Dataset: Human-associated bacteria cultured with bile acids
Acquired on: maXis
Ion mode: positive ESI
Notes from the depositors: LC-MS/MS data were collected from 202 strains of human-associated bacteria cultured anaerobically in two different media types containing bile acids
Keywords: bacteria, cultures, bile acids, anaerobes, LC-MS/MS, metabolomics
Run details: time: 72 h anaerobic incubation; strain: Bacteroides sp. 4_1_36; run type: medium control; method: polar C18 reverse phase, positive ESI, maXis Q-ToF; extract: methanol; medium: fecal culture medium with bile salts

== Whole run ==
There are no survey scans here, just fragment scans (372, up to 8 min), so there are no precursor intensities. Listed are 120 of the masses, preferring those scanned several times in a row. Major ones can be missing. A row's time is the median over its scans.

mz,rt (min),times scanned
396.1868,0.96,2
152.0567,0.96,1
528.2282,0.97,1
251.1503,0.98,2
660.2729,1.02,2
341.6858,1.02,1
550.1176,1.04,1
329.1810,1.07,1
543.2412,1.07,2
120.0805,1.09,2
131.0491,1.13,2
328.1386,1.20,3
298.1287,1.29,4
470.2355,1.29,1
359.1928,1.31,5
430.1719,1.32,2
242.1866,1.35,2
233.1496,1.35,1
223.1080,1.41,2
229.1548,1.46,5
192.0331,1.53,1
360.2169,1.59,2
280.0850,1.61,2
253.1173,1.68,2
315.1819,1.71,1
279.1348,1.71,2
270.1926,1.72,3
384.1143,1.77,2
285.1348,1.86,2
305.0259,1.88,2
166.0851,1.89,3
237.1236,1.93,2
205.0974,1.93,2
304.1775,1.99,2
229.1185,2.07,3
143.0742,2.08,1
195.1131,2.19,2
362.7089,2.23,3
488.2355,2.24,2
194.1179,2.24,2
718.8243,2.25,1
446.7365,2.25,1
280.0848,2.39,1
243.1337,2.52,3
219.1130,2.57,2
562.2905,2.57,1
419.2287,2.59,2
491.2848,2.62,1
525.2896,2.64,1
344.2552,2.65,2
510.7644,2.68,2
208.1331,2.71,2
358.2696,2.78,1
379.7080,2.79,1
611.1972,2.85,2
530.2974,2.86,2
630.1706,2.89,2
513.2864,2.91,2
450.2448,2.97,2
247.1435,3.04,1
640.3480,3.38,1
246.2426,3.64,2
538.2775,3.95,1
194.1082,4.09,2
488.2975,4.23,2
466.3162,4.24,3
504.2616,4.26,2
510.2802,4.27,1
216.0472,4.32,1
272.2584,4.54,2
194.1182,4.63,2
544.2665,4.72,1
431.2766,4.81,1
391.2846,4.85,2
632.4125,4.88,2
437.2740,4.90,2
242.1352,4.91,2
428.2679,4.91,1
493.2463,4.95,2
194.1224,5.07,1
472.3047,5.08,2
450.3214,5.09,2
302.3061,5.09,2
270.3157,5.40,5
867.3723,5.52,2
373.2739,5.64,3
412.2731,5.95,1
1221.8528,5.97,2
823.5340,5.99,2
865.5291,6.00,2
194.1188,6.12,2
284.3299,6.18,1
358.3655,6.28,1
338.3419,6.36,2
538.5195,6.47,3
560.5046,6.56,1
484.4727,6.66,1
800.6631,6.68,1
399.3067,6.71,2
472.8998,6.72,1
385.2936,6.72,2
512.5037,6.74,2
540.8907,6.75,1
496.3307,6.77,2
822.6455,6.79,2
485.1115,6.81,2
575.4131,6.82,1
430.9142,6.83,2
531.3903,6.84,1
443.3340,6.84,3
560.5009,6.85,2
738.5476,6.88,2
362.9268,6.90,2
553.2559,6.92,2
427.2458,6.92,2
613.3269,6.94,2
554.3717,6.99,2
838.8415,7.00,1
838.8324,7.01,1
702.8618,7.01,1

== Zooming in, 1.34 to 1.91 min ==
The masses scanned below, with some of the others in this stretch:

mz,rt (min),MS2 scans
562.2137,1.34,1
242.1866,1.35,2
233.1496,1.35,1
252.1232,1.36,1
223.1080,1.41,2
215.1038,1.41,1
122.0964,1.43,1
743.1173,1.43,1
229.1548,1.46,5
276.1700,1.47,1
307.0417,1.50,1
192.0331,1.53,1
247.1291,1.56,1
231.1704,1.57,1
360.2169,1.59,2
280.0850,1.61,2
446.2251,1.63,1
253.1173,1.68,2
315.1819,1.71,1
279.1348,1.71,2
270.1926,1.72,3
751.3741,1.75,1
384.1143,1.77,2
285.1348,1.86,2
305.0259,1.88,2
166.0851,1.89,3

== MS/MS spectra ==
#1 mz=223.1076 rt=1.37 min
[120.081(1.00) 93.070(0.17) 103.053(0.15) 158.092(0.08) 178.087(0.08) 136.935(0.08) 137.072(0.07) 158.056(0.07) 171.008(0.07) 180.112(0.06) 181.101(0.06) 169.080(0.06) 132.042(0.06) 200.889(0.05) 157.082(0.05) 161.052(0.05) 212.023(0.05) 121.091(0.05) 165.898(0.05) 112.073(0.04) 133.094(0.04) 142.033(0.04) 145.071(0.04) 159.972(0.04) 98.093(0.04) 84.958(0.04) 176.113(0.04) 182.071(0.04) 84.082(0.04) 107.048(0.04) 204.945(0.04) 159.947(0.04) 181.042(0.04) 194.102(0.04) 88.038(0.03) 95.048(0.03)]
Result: Likely formula C11H14N2O3 ([M+H]+, ion C11H15N2O3+). (p = 0.82).
Assigned peaks: m/z 137.072 C7H9N2O+ (C4H6O2 lost); m/z 120.081 C8H10N+; m/z 93.070 C7H9+

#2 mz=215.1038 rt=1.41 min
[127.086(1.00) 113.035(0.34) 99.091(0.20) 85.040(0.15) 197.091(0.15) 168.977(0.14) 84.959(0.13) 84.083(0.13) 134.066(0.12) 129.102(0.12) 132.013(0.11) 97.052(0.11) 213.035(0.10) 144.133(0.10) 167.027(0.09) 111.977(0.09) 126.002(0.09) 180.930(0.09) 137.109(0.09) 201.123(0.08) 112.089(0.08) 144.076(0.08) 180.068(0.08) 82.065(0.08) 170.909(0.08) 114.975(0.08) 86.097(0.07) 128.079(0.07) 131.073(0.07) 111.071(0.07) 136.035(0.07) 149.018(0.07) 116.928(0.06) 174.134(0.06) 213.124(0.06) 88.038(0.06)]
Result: Likely formula C9H14N2O4 ([M+H]+, ion C9H15N2O4+). A better scan would help confirm this. (p = 0.91).
Assigned peaks: m/z 197.091 C9H13N2O3+ (H2O lost); m/z 129.102 C6H13N2O+ (C3H2O3 lost); m/z 127.086 C6H11N2O+ (C3H4O3 lost); m/z 113.035 C4H5N2O2+; m/z 99.091 C5H11N2+; m/z 86.097 C5H12N+; m/z 85.040 C3H5N2O+; m/z 82.065 C5H8N+
Possible structures for C9H14N2O4 [M+H]+ (probability): Cairomycin A, CC(C)C1NC(=O)C(CC(=O)O)NC1=O (23%); 2-(3,6-dioxo-5-propylpiperazin-2-yl)acetic acid, CCCC1NC(=O)C(CC(=O)O)NC1=O (3%); something else (74%)

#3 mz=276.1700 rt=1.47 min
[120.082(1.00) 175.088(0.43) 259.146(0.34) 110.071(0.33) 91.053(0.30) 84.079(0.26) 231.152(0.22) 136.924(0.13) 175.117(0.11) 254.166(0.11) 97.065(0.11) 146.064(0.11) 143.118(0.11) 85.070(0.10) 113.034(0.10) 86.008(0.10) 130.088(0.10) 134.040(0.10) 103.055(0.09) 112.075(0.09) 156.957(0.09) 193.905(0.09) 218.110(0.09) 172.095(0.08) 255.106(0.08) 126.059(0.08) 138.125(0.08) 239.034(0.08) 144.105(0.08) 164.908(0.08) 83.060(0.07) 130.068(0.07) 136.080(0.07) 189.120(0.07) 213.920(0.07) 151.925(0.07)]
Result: Tentative composition C15H22N3O2+. A better scan would help confirm this.

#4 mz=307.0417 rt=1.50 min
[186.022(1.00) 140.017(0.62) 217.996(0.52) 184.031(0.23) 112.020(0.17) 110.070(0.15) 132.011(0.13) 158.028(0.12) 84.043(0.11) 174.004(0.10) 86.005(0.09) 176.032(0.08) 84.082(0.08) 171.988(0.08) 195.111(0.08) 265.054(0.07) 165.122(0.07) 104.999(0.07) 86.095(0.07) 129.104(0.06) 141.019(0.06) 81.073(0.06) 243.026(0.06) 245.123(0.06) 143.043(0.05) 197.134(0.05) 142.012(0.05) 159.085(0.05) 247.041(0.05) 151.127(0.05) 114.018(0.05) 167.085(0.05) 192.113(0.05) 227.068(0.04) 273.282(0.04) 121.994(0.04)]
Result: Likely formula C10H14N2O5S2 ([M+H]+, ion C10H15N2O5S2+). A better scan would help confirm this. (p = 0.71).
Assigned peaks: m/z 243.026 C9H11N2O2S2+ (CH2O2 + H2O lost); m/z 217.996 C10H6N2S2+•; m/z 186.022 C7H8NO3S+; m/z 184.031 C7H8N2O2S+•; m/z 174.004 C6H8NOS2+; m/z 171.988 C6H6NOS2+; m/z 159.085 C8H15OS+; m/z 142.012 C5H4NO4+; m/z 140.017 C6H6NOS+; m/z 132.011 C4H6NO2S+; m/z 114.018 C4H4NO3+; m/z 86.005 C3H4NS+; m/z 84.082 C5H10N+; m/z 84.043 C4H6NO+

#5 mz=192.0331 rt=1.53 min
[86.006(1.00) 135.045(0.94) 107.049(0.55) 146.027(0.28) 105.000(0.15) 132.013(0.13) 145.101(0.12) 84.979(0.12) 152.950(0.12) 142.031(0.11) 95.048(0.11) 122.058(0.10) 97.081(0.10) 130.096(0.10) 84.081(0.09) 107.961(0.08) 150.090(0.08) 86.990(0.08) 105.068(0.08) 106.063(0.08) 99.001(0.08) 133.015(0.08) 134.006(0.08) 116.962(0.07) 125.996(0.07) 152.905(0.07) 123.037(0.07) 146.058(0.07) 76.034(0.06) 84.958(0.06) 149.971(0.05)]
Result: Tentative composition C6H10NO4S+.

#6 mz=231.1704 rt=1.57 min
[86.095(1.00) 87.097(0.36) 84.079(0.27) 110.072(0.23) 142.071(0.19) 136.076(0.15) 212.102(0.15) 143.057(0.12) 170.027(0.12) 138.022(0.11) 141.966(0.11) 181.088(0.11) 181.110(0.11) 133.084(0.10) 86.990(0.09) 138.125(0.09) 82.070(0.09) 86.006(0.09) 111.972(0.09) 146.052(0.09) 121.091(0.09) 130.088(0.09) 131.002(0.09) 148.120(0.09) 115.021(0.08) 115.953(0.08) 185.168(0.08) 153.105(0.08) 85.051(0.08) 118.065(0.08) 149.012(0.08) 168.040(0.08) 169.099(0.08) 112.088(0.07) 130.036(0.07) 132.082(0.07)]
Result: Tentative composition C11H23N2O3+.

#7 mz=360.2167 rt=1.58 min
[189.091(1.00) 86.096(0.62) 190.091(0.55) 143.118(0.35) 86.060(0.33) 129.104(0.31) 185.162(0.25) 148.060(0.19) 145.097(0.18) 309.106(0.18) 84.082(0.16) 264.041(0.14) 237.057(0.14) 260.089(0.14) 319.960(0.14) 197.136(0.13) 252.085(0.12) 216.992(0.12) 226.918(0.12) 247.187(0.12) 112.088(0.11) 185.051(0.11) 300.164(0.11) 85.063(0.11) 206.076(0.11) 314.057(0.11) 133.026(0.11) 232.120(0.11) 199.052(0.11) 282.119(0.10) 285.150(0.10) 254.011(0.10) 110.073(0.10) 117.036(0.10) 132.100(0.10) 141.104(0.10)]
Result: Tentative composition C21H30NO4+. Much of the strong signal is not assigned to this ion.

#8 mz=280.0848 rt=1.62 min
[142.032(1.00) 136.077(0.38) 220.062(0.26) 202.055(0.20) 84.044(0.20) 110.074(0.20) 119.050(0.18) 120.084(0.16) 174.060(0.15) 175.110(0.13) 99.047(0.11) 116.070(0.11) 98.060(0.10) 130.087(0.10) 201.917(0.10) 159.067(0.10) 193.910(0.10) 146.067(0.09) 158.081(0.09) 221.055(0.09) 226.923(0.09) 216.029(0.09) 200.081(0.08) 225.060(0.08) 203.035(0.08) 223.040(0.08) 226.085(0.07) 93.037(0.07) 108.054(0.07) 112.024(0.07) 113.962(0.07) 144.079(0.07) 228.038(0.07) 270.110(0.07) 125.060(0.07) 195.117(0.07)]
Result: Likely formula C10H17NO6S ([M+H]+, ion C10H18NO6S+). A better scan would help confirm this. (p = 0.92).
Assigned peaks: m/z 158.081 C7H12NO3+; m/z 142.032 C6H8NOS+; m/z 130.087 C6H12NO2+; m/z 125.060 C7H9O2+; m/z 120.084 C5H14NS+; m/z 119.050 C8H7O+; m/z 116.070 C5H10NO2+; m/z 112.024 CH6NO5+; m/z 98.060 C5H8NO+; m/z 93.037 C3H9OS+; m/z 84.044 C4H6NO+
Possible structures for C10H17NO6S [M+H]+ (probability): COC(=O)CCC(NC(CS)C(=O)O)C(=O)OC (in silico) (19%); O=C(O)CCCC(NC(CCS)C(=O)O)C(=O)O (3%); something else (78%)

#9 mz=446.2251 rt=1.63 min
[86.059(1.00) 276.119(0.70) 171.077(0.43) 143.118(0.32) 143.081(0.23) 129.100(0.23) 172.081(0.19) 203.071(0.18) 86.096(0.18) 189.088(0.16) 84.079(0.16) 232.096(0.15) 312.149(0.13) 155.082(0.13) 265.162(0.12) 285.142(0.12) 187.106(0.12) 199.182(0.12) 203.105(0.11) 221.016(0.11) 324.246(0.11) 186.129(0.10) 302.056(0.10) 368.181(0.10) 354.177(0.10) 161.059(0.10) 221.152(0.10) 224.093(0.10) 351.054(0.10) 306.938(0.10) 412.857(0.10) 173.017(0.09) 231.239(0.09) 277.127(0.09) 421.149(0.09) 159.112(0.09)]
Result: Likely formula C18H31N5O8 ([M+H]+, ion C18H32N5O8+). A better scan would help confirm this. (p = 0.89).
Assigned peaks: m/z 368.181 C17H26N3O6+ (CH6N2O2 lost); m/z 354.177 C15H24N5O5+ (C3H8O3 lost); m/z 277.127 C12H21O7+; m/z 276.119 C10H18N3O6+; m/z 232.096 C13H14NO3+; m/z 224.093 C12H10N5+; m/z 203.105 C11H13N3O+•; m/z 189.088 C7H13N2O4+; m/z 186.129 C13H16N+; m/z 161.059 C10H9O2+; m/z 159.112 C7H15N2O2+; m/z 155.082 C7H11N2O2+; m/z 143.118 C7H15N2O+; m/z 143.081 C6H11N2O2+; m/z 86.096 C5H12N+

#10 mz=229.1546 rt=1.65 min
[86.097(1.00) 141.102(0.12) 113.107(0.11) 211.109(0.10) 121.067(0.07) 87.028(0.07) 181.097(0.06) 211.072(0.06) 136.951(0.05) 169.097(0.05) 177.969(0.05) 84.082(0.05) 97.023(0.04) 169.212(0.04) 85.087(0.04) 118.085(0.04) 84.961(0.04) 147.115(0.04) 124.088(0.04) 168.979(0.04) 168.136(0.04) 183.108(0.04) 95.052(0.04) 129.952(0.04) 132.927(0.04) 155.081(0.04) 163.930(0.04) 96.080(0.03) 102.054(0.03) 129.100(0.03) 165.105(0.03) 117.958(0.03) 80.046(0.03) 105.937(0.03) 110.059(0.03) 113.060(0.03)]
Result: Likely formula C11H20N2O3 ([M+H]+, ion C11H21N2O3+). (p = 0.78). Class: Carboxylic acids and derivatives.
Assigned peaks: m/z 181.097 C9H13N2O2+; m/z 169.097 C8H13N2O2+ (C3H8O lost); m/z 141.102 C7H13N2O+ (C4H8O2 lost); m/z 118.085 C5H12NO2+; m/z 113.107 C6H13N2+; m/z 86.097 C5H12N+

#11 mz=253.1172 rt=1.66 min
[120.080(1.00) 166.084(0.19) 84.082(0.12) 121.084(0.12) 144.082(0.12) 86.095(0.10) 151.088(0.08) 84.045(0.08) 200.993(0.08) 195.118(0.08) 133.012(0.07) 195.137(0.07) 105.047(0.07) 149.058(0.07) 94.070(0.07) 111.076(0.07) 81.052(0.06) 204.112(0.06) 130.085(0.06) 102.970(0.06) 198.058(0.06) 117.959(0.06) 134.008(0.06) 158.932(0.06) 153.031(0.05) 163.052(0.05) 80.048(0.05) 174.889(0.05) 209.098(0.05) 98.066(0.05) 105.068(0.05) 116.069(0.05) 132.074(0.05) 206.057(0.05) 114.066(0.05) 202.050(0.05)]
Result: [M+H]+ of C12H16N2O4; a weak lead is Ser-phe, NC(CO)C(=O)NC(Cc1ccccc1)C(=O)O or something close to it. A better scan would help confirm this. (p = 0.52).
Assigned peaks: m/z 144.082 C10H10N+; m/z 120.080 C8H10N+; m/z 84.082 C5H10N+; m/z 84.045 C4H6NO+
Possible structures for C12H16N2O4 [M+H]+ (probability): Ser-phe, NC(CO)C(=O)NC(Cc1ccccc1)C(=O)O (13%); something else (87%)

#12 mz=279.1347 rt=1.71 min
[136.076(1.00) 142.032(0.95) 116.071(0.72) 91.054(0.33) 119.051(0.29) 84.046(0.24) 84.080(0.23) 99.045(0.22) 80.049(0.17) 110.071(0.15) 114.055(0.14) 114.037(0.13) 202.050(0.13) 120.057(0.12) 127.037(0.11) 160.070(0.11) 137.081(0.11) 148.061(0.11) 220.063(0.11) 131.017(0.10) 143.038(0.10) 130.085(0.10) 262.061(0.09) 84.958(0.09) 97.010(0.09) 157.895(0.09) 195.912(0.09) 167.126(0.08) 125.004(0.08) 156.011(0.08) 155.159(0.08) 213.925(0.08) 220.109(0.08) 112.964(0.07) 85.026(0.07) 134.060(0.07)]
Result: Tentative composition C14H19N2O4+. (p = 0.57).
Assigned peaks: m/z 202.050 C11H8NO3+; m/z 148.061 C5H10NO4+; m/z 136.076 C8H10NO+; m/z 134.060 C8H8NO+; m/z 116.071 C5H10NO2+; m/z 114.055 C5H8NO2+; m/z 91.054 C7H7+; m/z 84.080 C5H10N+; m/z 80.049 C5H6N+
Possible structures for C14H18N2O4 [M+H]+ (probability): tyrosyl-proline, NC(Cc1ccc(O)cc1)C(=O)N1CCCC1C(=O)O (23%); something else (77%)

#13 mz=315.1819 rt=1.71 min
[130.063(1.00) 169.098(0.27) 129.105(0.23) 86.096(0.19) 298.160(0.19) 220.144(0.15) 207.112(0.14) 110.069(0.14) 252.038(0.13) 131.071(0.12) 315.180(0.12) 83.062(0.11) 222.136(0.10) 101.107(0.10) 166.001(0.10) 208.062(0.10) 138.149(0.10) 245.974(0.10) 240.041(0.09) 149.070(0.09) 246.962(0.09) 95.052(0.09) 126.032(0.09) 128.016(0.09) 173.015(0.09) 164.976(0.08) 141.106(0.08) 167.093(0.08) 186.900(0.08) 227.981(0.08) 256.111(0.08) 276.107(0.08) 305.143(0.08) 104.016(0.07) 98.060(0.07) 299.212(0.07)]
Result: Tentative composition C17H23N4O2+. A better scan would help confirm this. Much of the strong signal is not assigned to this ion.

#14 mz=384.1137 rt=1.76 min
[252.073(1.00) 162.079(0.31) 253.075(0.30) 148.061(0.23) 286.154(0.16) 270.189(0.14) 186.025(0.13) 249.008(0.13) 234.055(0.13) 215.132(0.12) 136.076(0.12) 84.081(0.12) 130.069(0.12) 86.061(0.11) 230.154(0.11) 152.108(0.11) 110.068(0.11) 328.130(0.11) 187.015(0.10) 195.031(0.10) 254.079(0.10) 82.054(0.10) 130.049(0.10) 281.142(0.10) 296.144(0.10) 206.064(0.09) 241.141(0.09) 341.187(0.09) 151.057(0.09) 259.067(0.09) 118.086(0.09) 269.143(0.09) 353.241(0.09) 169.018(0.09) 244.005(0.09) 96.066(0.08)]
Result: Likely S-N6-succinyladenosine, O=C(O)CC(Nc1ncnc2c1ncn2C1OC(CO)C(O)C1O)C(=O)O or a close isomer (C14H17N5O8, [M+H]+). (p = 0.74).
Assigned peaks: m/z 259.067 C8H11N4O6+; m/z 252.073 C9H10N5O4+; m/z 162.079 C9H10N2O+•; m/z 148.061 C5H10NO4+; m/z 136.076 C8H10NO+; m/z 118.086 C5H12NO2+; m/z 84.081 C5H10N+
Possible structures for C14H17N5O8 [M+H]+ (probability): S-N6-succinyladenosine, O=C(O)CC(Nc1ncnc2c1ncn2C1OC(CO)C(O)C1O)C(=O)O (45%); something else (55%)

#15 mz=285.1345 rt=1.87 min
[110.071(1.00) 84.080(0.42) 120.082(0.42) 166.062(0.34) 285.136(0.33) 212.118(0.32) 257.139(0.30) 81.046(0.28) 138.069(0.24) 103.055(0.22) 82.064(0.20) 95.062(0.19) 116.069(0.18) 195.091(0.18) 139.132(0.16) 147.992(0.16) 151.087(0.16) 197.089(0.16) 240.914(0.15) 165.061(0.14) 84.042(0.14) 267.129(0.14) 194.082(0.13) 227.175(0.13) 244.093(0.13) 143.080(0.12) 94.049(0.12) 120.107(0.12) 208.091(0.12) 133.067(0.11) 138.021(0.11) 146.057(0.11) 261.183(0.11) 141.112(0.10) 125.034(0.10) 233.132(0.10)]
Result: Likely formula C15H16N4O2 ([M+H]+, ion C15H17N4O2+). (p = 0.74). Class: Carboxylic acids and derivatives.
Assigned peaks: m/z 285.136 C15H17N4O2+ precursor; m/z 257.139 C14H17N4O+ (CO lost); m/z 212.118 C13H14N3+ (C2H3NO2 lost); m/z 195.091 C13H11N2+ (C2H6N2O2 lost); m/z 166.062 C7H8N3O2+; m/z 151.087 C8H11N2O+; m/z 125.034 C5H5N2O2+; m/z 120.082 C8H10N+; m/z 110.071 C5H8N3+; m/z 103.055 C8H7+; m/z 84.080 C5H10N+; m/z 82.064 C5H8N+
Possible structures for C15H16N4O2 [M+H]+ (probability): CYCLO(-HIS-PHE), O=C1NC(Cc2cnc[nH]2)C(=O)NC1Cc1ccccc1 (39%); something else (61%)

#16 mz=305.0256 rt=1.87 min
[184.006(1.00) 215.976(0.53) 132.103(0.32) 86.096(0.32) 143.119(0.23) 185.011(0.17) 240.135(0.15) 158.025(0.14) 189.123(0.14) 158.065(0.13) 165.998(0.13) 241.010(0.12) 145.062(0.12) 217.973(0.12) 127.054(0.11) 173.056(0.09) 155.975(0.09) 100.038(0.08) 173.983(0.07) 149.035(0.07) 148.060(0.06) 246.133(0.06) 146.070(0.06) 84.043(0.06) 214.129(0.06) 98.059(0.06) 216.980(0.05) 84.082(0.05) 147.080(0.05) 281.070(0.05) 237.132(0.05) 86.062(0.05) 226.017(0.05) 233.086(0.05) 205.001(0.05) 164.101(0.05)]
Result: Tentatively 2-[(4-sulfamoylbenzoyl)amino]-3-sulfanylpropanoic acid, NS(=O)(=O)c1ccc(C(=O)NC(CS)C(=O)O)cc1 (C10H12N2O5S2, [M+H]+).

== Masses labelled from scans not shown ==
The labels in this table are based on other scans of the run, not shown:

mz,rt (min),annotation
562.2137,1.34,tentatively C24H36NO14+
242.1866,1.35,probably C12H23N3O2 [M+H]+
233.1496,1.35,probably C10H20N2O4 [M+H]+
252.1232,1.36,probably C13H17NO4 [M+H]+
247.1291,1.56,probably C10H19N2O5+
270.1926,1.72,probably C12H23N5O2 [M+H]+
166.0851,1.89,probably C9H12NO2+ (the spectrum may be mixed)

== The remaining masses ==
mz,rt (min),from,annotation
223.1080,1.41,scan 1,probably C11H14N2O3 [M+H]+
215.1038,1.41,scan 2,probably C9H14N2O4 [M+H]+
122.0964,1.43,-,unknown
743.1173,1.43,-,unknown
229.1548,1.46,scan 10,probably C11H20N2O3 [M+H]+
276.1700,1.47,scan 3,tentatively C15H22N3O2+
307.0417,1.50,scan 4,probably C10H14N2O5S2 [M+H]+
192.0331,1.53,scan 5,tentatively C6H10NO4S+
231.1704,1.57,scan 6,tentatively C11H23N2O3+
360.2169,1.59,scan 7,tentatively C21H30NO4+ (the spectrum may be mixed)
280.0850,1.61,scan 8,probably C10H17NO6S [M+H]+
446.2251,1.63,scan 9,probably C18H31N5O8 [M+H]+
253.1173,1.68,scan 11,"tentatively Ser-phe or an isomer, C12H16N2O4 [M+H]+"
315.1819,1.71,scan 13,tentatively C17H23N4O2+ (the spectrum may be mixed)
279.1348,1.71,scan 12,tentatively C14H19N2O4+
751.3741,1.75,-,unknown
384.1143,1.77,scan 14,"likely S-N6-succinyladenosine or an isomer, C14H17N5O8 [M+H]+"
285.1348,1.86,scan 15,probably C15H16N4O2 [M+H]+
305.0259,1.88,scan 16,"tentatively 2-[(4-sulfamoylbenzoyl)amino]-3-sulfanylpropanoic acid, C10H12N2O5S2 [M+H]+"